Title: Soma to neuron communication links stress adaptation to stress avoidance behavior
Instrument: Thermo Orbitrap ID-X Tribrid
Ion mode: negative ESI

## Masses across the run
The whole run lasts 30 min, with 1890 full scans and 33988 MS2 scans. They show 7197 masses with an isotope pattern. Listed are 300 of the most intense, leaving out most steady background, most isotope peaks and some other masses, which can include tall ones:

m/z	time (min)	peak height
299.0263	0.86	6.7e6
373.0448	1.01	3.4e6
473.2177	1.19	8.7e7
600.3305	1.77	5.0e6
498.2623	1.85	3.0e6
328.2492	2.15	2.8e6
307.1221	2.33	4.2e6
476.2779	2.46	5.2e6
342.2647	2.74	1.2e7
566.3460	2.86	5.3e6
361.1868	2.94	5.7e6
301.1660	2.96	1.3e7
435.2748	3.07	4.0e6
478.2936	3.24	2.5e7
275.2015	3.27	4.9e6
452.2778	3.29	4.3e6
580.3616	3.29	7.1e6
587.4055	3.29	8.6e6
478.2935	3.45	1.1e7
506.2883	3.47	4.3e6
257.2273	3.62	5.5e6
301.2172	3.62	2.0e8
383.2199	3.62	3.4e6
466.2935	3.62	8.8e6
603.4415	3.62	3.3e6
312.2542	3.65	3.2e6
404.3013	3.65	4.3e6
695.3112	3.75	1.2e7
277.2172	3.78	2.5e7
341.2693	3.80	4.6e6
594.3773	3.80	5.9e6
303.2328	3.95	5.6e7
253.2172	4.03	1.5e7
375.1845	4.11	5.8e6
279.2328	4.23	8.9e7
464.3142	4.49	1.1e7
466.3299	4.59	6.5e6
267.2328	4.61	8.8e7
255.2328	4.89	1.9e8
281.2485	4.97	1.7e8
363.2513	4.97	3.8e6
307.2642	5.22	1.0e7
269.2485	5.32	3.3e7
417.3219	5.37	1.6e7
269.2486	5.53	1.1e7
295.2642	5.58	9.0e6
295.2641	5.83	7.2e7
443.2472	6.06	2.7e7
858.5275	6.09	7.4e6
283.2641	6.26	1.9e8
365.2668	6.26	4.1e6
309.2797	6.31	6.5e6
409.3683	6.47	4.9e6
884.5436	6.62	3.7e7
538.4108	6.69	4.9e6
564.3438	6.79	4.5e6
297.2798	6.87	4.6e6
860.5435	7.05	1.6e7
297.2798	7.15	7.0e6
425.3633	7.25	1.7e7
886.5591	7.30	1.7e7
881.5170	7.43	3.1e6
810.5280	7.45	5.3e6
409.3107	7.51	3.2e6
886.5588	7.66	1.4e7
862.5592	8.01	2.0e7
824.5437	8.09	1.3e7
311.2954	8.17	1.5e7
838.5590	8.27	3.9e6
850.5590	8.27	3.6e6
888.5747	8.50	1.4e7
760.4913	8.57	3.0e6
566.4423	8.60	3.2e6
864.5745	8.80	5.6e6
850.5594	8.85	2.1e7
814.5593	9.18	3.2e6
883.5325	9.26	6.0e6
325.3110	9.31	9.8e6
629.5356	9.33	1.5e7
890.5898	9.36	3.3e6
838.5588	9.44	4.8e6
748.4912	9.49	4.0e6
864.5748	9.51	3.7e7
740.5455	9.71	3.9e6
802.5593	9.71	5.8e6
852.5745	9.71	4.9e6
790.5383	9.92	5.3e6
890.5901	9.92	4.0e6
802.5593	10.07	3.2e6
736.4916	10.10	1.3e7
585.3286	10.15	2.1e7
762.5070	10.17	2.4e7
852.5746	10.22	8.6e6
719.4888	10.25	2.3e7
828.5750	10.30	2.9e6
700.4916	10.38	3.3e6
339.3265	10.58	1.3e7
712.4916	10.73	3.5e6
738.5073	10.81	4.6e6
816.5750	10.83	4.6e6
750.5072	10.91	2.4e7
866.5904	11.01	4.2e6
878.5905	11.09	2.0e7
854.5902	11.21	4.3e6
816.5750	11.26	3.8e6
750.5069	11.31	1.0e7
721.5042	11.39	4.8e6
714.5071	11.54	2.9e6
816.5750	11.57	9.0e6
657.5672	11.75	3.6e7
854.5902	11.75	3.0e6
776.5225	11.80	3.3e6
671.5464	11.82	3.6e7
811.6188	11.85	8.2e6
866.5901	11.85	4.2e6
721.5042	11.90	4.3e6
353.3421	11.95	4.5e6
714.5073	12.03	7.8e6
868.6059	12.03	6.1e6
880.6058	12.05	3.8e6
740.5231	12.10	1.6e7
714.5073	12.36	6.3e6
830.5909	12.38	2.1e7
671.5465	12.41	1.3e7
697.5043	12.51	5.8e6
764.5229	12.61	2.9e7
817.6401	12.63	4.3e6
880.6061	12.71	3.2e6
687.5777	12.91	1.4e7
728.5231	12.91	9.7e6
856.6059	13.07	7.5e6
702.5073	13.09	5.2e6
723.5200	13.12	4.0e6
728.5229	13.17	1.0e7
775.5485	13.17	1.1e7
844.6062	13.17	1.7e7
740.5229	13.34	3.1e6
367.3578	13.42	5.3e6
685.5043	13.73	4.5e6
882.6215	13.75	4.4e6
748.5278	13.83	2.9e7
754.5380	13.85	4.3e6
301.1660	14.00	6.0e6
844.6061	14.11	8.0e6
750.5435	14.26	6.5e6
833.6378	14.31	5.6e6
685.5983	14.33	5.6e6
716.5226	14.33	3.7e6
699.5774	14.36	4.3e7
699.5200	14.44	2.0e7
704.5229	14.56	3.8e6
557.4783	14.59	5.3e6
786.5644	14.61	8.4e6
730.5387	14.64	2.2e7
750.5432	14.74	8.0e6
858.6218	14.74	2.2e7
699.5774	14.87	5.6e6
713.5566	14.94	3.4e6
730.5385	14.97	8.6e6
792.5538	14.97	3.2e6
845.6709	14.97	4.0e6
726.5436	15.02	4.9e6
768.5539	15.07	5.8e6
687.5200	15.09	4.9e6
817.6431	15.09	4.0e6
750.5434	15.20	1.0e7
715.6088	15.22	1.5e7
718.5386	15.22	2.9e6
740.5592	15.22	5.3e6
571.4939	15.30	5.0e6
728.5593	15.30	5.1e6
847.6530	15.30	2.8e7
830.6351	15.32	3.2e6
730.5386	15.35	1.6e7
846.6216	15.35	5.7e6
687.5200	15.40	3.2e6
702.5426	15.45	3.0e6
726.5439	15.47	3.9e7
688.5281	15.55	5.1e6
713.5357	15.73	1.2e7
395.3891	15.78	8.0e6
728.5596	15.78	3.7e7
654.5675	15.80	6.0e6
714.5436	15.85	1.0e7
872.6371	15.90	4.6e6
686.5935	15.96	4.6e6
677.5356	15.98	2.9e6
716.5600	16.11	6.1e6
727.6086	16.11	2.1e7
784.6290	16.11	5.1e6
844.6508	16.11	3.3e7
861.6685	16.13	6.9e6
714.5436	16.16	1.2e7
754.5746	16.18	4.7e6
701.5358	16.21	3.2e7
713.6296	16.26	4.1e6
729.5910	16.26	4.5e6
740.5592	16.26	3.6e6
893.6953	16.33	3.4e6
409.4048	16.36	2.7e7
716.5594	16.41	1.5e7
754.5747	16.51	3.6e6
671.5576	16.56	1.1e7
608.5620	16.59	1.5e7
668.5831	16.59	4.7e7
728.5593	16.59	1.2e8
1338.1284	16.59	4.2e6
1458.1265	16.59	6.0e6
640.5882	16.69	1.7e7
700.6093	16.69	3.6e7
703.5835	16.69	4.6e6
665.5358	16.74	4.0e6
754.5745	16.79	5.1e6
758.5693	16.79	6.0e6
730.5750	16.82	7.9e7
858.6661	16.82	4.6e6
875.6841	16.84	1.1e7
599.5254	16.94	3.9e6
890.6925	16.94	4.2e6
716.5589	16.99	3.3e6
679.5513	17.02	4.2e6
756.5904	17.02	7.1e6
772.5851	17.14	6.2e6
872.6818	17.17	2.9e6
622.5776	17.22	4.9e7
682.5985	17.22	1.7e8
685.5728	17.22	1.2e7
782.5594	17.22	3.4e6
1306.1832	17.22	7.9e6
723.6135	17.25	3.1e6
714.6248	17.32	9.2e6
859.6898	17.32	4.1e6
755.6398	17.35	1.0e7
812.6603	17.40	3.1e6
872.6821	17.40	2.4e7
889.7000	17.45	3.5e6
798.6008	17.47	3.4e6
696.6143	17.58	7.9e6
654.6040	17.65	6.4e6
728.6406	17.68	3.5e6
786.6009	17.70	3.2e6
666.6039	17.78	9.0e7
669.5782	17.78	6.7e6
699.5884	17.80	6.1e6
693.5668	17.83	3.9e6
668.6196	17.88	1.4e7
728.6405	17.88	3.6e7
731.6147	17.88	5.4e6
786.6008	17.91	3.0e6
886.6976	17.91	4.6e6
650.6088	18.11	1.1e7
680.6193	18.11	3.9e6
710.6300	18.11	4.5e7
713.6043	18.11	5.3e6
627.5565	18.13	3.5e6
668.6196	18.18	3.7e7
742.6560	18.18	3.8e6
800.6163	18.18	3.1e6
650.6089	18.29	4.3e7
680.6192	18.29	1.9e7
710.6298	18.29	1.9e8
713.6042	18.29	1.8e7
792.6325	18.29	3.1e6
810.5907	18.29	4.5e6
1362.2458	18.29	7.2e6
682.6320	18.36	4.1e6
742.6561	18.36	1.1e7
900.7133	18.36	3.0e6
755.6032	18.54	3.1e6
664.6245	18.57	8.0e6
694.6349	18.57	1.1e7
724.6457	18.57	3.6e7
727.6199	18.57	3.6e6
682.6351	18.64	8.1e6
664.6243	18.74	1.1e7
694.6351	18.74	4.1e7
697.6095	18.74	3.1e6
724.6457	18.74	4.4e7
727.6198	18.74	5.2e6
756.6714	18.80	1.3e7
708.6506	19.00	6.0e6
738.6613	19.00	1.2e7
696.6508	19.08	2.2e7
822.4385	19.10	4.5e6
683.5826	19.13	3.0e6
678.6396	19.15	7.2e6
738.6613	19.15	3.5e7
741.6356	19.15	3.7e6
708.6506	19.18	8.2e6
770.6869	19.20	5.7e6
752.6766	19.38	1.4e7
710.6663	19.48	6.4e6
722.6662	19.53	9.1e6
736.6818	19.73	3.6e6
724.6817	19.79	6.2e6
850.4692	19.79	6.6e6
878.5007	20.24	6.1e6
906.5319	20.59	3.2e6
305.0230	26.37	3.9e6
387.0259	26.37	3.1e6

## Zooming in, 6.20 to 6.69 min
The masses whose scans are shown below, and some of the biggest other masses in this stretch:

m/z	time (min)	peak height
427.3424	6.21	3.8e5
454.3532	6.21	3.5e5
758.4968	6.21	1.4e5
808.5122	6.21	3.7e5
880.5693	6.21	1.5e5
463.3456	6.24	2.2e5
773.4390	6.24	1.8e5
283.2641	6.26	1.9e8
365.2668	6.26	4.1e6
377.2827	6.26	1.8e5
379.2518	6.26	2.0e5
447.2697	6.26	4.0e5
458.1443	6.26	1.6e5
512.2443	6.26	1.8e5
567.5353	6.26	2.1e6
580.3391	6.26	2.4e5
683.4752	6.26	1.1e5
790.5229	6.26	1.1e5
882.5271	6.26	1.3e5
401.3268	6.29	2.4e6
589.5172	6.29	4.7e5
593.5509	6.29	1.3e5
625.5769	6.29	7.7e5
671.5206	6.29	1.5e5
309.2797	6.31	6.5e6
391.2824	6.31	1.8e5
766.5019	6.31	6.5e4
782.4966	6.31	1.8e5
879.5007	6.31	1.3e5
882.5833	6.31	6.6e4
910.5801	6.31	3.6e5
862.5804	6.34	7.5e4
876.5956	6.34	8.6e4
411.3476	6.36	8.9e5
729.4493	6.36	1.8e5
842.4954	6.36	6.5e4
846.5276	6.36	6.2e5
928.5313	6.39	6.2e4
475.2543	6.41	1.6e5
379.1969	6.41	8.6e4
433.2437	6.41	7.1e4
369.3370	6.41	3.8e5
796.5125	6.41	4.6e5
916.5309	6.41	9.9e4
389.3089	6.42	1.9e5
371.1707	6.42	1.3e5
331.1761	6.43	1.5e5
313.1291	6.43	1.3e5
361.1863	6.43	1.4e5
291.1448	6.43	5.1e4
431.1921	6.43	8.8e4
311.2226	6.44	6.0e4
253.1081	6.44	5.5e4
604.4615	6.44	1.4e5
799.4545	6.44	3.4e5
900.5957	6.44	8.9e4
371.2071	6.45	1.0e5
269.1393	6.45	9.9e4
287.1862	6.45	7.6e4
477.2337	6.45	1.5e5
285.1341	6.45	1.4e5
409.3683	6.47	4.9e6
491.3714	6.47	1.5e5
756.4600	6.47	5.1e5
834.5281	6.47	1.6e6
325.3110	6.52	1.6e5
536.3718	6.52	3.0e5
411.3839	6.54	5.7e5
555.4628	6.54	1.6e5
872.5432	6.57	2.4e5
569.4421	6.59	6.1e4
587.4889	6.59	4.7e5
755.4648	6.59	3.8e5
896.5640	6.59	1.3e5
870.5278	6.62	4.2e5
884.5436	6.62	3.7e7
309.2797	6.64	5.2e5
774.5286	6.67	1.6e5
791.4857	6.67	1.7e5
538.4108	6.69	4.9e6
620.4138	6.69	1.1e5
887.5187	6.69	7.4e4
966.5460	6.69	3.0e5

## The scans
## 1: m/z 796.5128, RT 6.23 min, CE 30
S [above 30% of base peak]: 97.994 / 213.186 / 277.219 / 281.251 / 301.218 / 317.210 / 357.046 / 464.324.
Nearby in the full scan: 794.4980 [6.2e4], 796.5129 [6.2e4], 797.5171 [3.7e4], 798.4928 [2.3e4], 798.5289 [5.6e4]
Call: Tentative composition C43H75NO10P-.

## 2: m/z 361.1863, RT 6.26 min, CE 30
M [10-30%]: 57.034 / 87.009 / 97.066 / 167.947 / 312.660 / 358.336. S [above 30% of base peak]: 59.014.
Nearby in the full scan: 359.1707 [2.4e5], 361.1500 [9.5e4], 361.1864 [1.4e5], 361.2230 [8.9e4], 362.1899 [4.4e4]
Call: Tentative composition C17H29O8-. Estimated probability 0.62. The spectrum may be mixed.
Peak assignments:
m/z 97.066 C6H9O-
m/z 87.009 C3H3O3-
m/z 59.014 C2H3O2-
m/z 57.034 C3H5O-

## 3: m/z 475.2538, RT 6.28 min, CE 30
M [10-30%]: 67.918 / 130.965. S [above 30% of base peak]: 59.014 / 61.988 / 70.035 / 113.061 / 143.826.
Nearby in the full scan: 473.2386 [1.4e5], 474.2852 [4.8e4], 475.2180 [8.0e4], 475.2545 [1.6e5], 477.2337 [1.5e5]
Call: Tentative composition C23H39O10-. This scan alone may not settle the call.

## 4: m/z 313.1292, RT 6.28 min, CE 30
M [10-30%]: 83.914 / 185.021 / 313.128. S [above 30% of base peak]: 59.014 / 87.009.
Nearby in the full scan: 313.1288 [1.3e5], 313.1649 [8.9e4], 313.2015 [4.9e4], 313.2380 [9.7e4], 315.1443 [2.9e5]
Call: The ion is C15H21O7-. This scan alone may not settle the call. Estimated probability 0.96. The spectrum may be mixed.
Peak assignments:
m/z 313.128 C15H21O7- precursor
m/z 87.009 C3H3O3-
m/z 59.014 C2H3O2-

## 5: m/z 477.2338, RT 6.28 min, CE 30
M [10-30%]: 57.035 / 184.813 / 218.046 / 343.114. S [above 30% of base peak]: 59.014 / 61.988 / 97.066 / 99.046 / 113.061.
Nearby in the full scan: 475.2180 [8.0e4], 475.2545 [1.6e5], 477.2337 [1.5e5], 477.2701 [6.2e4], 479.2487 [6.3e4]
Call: Tentative composition C22H37O11-. Estimated probability 0.86.
Peak assignments:
m/z 113.061 C6H9O2-
m/z 99.046 C5H7O2-
m/z 97.066 C6H9O-
m/z 59.014 C2H3O2-
m/z 57.035 C3H5O-

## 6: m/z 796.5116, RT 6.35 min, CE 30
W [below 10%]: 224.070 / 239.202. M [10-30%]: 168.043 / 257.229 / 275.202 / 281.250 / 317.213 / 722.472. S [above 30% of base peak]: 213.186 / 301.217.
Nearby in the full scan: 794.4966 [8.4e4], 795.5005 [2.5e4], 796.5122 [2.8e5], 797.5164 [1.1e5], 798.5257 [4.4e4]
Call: PC 13:0_20:5, C41H72NO8P, [M+CH3COO]-; phosphatidylcholine by its class-specific fragments. Double-bond positions are not determined.
Peak assignments:
m/z 317.213 C20H29O3-
m/z 301.217 C20H29O2-
m/z 281.250 C18H33O2-
m/z 275.202 C18H27O2-
m/z 239.202 C15H27O2-
m/z 224.070 C7H15NO5P-
m/z 213.186 C13H25O2-
m/z 168.043 C4H11NO4P-

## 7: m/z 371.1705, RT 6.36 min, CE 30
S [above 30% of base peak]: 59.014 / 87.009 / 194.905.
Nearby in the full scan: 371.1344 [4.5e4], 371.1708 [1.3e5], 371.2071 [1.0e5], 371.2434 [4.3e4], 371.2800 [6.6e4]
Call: Tentative composition C18H27O8-. Estimated probability 0.83. The spectrum may be mixed.
Peak assignments:
m/z 87.009 C3H3O3-
m/z 59.014 C2H3O2-

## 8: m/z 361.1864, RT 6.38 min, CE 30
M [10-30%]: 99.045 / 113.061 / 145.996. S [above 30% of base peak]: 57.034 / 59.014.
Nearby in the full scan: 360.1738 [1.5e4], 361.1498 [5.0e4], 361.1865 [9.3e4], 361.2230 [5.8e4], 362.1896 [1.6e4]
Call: The ion is C17H29O8-. Estimated probability 0.98.
Peak assignments:
m/z 113.061 C6H9O2-
m/z 99.045 C5H7O2-
m/z 59.014 C2H3O2-
m/z 57.034 C3H5O-

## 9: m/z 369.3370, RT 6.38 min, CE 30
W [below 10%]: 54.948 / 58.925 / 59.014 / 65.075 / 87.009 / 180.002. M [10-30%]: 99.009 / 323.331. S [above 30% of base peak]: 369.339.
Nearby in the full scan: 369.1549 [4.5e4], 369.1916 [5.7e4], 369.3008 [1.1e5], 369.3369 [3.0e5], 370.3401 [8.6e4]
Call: The ion is C23H45O3-.

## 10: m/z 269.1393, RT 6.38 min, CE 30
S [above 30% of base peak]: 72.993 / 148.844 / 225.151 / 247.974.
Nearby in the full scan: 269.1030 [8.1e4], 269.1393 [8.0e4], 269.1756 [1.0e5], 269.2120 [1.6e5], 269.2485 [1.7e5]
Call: Tentative composition C14H21O5-. The spectrum may be mixed.

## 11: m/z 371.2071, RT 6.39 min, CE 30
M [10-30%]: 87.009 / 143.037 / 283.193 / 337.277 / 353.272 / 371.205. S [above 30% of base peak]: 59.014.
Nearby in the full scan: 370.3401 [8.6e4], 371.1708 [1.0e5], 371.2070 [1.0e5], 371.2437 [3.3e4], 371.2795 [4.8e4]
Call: The ion is C19H31O7-. This scan alone may not settle the call. Estimated probability 0.97. The spectrum may be mixed.
Peak assignments:
m/z 371.205 C19H31O7- precursor
m/z 87.009 C3H3O3-
m/z 59.014 C2H3O2-

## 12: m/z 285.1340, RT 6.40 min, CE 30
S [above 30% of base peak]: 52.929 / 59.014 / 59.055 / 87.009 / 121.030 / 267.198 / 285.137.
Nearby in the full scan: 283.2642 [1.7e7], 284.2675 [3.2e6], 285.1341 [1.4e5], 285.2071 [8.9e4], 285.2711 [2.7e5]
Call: Tentative composition C14H21O6-. Estimated probability 0.57. The spectrum may be mixed.
Peak assignments:
m/z 285.137 C14H21O6- precursor
m/z 121.030 C7H5O2-
m/z 87.009 C3H3O3-
m/z 59.014 C2H3O2-

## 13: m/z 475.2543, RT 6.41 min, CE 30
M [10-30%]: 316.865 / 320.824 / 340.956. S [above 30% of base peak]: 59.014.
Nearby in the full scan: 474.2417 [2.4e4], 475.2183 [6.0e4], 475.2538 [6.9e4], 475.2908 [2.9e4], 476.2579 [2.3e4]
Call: The ion is C23H39O10-. This scan alone may not settle the call. Estimated probability 0.94. The spectrum may be mixed.
Peak assignments:
m/z 59.014 C2H3O2-

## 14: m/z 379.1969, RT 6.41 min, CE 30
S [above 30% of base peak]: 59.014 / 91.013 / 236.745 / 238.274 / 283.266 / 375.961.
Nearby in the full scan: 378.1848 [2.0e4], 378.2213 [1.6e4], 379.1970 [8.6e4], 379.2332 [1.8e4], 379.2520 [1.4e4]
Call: Tentative composition C17H31O9-. This scan alone may not settle the call. Some main peaks are unassigned, so the spectrum may be mixed.

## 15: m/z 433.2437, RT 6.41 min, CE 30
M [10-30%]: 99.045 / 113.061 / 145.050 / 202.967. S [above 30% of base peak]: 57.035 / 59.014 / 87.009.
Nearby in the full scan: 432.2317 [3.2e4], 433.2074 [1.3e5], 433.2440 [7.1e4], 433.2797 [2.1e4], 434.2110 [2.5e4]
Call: Tentative composition C21H37O9-. Estimated probability 0.84. The spectrum may be mixed.
Peak assignments:
m/z 145.050 C6H9O4-
m/z 113.061 C6H9O2-
m/z 99.045 C5H7O2-
m/z 87.009 C3H3O3-
m/z 59.014 C2H3O2-
m/z 57.035 C3H5O-

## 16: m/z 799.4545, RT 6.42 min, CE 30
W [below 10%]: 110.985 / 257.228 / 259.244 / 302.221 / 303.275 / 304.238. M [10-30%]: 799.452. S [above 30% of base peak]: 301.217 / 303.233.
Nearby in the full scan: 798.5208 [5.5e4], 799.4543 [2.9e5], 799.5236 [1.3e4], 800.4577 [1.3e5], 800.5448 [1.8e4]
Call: Likely formula C45H69O10P ([M-H]-, ion C45H68O10P-). Estimated probability 0.70. Class: Glycerophospholipids.
Peak assignments:
m/z 799.452 C45H68O10P- precursor
m/z 303.233 C20H31O2-
m/z 301.217 C20H29O2-
m/z 257.228 C19H29-
m/z 110.985 CH4O4P-

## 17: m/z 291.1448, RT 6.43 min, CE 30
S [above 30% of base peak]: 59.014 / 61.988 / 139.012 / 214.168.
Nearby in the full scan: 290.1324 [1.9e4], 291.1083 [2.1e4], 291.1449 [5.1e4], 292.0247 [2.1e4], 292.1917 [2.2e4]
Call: The ion is C13H23O7-. Another ion of the same compound would help confirm this. Some main peaks are unassigned, so the spectrum may be mixed.

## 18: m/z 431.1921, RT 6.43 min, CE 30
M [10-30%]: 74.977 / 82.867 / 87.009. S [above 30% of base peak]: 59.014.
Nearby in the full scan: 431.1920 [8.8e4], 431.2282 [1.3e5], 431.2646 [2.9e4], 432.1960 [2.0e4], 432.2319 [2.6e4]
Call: Tentative composition C20H31O10-. Estimated probability 0.64. The spectrum may be mixed.
Peak assignments:
m/z 87.009 C3H3O3-
m/z 59.014 C2H3O2-

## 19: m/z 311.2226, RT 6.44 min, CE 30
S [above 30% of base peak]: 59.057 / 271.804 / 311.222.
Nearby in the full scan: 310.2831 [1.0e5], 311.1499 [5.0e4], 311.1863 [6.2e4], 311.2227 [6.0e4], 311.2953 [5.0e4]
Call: Tentative composition C18H31O4-. This scan alone may not settle the call. The spectrum may be mixed.

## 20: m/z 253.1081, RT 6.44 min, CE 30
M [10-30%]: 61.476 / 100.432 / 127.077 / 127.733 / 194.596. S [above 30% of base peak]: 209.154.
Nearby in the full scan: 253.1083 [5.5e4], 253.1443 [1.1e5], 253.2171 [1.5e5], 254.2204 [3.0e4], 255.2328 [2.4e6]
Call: Tentative composition C13H17O5-. Another ion of the same compound would help confirm this. The spectrum may be mixed.

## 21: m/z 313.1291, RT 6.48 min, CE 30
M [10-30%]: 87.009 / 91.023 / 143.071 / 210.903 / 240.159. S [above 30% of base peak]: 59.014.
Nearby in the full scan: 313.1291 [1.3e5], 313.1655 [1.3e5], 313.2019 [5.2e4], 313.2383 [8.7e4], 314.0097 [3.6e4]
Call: Tentative composition C15H21O7-. This scan alone may not settle the call. Estimated probability 0.83. The spectrum may be mixed.
Peak assignments:
m/z 143.071 C7H11O3-
m/z 87.009 C3H3O3-
m/z 59.014 C2H3O2-

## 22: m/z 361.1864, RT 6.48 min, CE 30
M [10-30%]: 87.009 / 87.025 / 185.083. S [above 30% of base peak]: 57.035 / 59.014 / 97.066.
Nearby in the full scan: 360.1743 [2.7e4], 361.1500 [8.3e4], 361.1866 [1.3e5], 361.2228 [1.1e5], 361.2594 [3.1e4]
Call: Tentative composition C17H29O8-. Estimated probability 0.62. The spectrum may be mixed.
Peak assignments:
m/z 185.083 C9H13O4-
m/z 97.066 C6H9O-
m/z 87.009 C3H3O3-
m/z 59.014 C2H3O2-
m/z 57.035 C3H5O-

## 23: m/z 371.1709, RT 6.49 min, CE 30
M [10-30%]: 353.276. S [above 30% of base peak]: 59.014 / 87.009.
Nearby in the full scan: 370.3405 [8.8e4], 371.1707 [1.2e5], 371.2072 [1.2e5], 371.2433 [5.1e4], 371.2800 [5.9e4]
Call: Tentative composition C18H27O8-. Estimated probability 0.80. The spectrum may be mixed.
Peak assignments:
m/z 87.009 C3H3O3-
m/z 59.014 C2H3O2-

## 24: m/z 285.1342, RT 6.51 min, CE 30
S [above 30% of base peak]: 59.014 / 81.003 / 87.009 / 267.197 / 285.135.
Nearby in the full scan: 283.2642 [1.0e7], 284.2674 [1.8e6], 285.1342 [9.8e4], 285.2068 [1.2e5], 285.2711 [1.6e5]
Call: Tentative composition C14H21O6-. Estimated probability 0.85. The spectrum may be mixed.
Peak assignments:
m/z 285.135 C14H21O6- precursor
m/z 87.009 C3H3O3-
m/z 59.014 C2H3O2-

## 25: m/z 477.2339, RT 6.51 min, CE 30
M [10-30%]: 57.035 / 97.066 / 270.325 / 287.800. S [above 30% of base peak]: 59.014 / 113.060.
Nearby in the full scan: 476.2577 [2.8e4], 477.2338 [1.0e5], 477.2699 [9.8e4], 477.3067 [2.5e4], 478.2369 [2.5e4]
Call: Tentative composition C22H37O11-. Estimated probability 0.68. The spectrum may be mixed.
Peak assignments:
m/z 113.060 C6H9O2-
m/z 97.066 C6H9O-
m/z 59.014 C2H3O2-
m/z 57.035 C3H5O-

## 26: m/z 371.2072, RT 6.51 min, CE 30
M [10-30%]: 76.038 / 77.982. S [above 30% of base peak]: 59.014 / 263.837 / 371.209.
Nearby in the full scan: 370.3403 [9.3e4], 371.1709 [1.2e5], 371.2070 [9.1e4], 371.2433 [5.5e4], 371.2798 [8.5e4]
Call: Tentative composition C19H31O7-. Estimated probability 0.74. The spectrum may be mixed.
Peak assignments:
m/z 371.209 C19H31O7- precursor
m/z 59.014 C2H3O2-

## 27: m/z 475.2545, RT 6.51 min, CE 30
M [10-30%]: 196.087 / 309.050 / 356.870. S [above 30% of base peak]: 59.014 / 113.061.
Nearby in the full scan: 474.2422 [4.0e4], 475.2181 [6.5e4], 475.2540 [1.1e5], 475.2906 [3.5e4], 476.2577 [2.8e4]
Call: The ion is C23H39O10-. This scan alone may not settle the call. Estimated probability 0.94. The spectrum may be mixed.
Peak assignments:
m/z 113.061 C6H9O2-
m/z 59.014 C2H3O2-

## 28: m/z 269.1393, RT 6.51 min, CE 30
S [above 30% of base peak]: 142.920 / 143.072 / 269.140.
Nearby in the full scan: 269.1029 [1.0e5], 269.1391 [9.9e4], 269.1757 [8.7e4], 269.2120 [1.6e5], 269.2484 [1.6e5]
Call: Tentative composition C14H21O5-. This scan alone may not settle the call. Estimated probability 0.83. The spectrum may be mixed.
Peak assignments:
m/z 269.140 C14H21O5- precursor
m/z 143.072 C7H11O3-

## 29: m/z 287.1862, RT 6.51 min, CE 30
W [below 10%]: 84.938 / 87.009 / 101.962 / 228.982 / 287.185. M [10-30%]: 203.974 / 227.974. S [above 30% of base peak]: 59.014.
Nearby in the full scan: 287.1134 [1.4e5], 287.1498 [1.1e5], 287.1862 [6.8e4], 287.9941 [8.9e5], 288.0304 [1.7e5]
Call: Tentative composition C15H27O5-. Another ion of the same compound would help confirm this. Estimated probability 0.90. The spectrum may be mixed.
Peak assignments:
m/z 287.185 C15H27O5- precursor
m/z 87.009 C3H3O3-
m/z 59.014 C2H3O2-

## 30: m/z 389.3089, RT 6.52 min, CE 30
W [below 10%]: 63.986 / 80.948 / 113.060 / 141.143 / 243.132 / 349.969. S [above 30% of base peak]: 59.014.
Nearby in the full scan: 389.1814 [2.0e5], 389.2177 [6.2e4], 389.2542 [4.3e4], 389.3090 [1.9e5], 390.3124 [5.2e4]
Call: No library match. Candidate ion formulas, none certain: C22H45O3S- 0.44. The spectrum may be mixed.

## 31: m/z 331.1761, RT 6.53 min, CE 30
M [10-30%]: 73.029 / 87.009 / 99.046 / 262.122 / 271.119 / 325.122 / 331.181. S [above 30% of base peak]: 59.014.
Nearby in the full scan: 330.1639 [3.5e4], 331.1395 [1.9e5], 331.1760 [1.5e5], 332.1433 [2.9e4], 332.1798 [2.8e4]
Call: The ion is C16H27O7-. Estimated probability 0.98.
Peak assignments:
m/z 271.119 C13H19O6- (loss of C3H8O)
m/z 99.046 C5H7O2-
m/z 87.009 C3H3O3-
m/z 73.029 C3H5O2-
m/z 59.014 C2H3O2-

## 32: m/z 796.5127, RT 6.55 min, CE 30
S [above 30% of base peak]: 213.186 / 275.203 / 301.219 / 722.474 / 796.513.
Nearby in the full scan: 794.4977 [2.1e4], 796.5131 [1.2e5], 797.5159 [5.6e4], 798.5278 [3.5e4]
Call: The ion is C43H75NO10P-.

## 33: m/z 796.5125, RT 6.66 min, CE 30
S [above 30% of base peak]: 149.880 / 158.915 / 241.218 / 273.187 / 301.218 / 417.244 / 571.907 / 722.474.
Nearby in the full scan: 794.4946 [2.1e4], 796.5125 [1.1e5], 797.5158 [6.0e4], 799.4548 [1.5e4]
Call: [M+CH3COO]- of PC 15:0_18:5, C41H72NO8P (rule-based lipid annotation).
Peak assignments:
m/z 417.244 C28H33O3-
m/z 301.218 C20H29O2-
m/z 241.218 C15H29O2-

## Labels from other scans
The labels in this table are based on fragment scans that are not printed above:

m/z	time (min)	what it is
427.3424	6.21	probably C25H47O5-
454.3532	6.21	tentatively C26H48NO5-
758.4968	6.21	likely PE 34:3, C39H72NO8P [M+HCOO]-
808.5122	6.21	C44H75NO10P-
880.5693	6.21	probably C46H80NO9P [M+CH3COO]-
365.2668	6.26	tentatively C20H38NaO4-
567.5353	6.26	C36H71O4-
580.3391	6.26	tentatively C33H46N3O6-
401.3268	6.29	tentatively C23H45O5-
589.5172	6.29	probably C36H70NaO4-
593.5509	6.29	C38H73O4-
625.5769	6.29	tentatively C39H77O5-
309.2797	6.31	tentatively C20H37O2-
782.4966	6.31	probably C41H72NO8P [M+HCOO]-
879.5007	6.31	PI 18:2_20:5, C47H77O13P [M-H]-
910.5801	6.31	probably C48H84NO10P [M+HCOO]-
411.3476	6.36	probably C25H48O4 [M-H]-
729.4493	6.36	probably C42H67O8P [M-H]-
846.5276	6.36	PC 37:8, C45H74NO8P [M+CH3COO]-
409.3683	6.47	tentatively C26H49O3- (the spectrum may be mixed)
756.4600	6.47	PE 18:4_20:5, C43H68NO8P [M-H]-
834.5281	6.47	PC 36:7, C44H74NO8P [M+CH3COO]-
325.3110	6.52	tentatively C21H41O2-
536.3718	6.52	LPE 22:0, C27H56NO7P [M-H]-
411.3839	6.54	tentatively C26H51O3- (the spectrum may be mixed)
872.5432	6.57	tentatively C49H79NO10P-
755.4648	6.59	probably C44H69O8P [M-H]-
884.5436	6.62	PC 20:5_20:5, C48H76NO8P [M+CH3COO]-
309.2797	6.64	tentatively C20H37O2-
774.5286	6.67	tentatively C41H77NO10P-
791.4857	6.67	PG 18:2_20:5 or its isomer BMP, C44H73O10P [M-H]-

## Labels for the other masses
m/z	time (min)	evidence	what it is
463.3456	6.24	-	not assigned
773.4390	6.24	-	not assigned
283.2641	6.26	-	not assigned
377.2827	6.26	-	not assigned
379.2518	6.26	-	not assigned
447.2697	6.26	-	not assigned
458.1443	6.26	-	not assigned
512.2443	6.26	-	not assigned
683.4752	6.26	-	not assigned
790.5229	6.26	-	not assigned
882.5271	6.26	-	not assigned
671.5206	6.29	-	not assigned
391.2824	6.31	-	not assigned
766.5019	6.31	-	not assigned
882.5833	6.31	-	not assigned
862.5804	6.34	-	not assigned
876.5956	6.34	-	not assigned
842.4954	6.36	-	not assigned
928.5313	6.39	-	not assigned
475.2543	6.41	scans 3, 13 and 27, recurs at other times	tentatively C23H39O10- (perhaps background, or a peak's tail)
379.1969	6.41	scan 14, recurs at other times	tentatively C17H31O9- (the spectrum may be mixed) (perhaps background, or a peak's tail)
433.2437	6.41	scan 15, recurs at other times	tentatively C21H37O9- (the spectrum may be mixed) (perhaps background, or a peak's tail)
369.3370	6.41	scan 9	probably C23H45O3-
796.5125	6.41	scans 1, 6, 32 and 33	PC 13:0_20:5, C41H72NO8P [M+CH3COO]-
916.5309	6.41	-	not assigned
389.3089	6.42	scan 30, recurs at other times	not assigned (perhaps background, or a peak's tail)
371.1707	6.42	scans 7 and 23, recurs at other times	tentatively C18H27O8- (the spectrum may be mixed) (perhaps background, or a peak's tail)
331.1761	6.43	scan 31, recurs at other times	C16H27O7- (perhaps background, or a peak's tail)
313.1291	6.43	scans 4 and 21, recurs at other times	probably C15H21O7- (the spectrum may be mixed) (perhaps background, or a peak's tail)
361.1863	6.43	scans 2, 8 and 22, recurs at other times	tentatively C17H29O8- (the spectrum may be mixed) (perhaps background, or a peak's tail)
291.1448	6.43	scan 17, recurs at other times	probably C13H23O7- (the spectrum may be mixed) (perhaps background, or a peak's tail)
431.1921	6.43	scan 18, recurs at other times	tentatively C20H31O10- (the spectrum may be mixed) (perhaps background, or a peak's tail)
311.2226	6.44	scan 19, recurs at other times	tentatively C18H31O4- (the spectrum may be mixed) (perhaps background, or a peak's tail)
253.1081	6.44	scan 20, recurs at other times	tentatively C13H17O5- (the spectrum may be mixed) (perhaps background, or a peak's tail)
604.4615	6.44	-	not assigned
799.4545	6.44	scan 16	probably C45H69O10P [M-H]-
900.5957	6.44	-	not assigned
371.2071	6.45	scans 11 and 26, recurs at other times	probably C19H31O7- (the spectrum may be mixed) (perhaps background, or a peak's tail)
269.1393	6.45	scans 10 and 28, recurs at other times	tentatively C14H21O5- (the spectrum may be mixed) (perhaps background, or a peak's tail)
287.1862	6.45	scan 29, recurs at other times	tentatively C15H27O5- (the spectrum may be mixed) (perhaps background, or a peak's tail)
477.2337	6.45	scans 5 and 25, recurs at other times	tentatively C22H37O11- (perhaps background, or a peak's tail)
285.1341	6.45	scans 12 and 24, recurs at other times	tentatively C14H21O6- (the spectrum may be mixed) (perhaps background, or a peak's tail)
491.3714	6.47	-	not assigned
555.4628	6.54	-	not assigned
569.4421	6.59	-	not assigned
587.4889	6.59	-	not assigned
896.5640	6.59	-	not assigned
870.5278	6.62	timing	probably [M+HCOO]- of the molecule that gives 884.5436 (PC 20:5_20:5)
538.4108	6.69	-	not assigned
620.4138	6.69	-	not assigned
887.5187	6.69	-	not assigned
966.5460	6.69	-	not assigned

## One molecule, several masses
- At 6.62 min, 2 masses probably come from one molecule, PC 20:5_20:5 (C48H76NO8P): 884.5436 [M+CH3COO]- and 870.5278 [M+HCOO]-.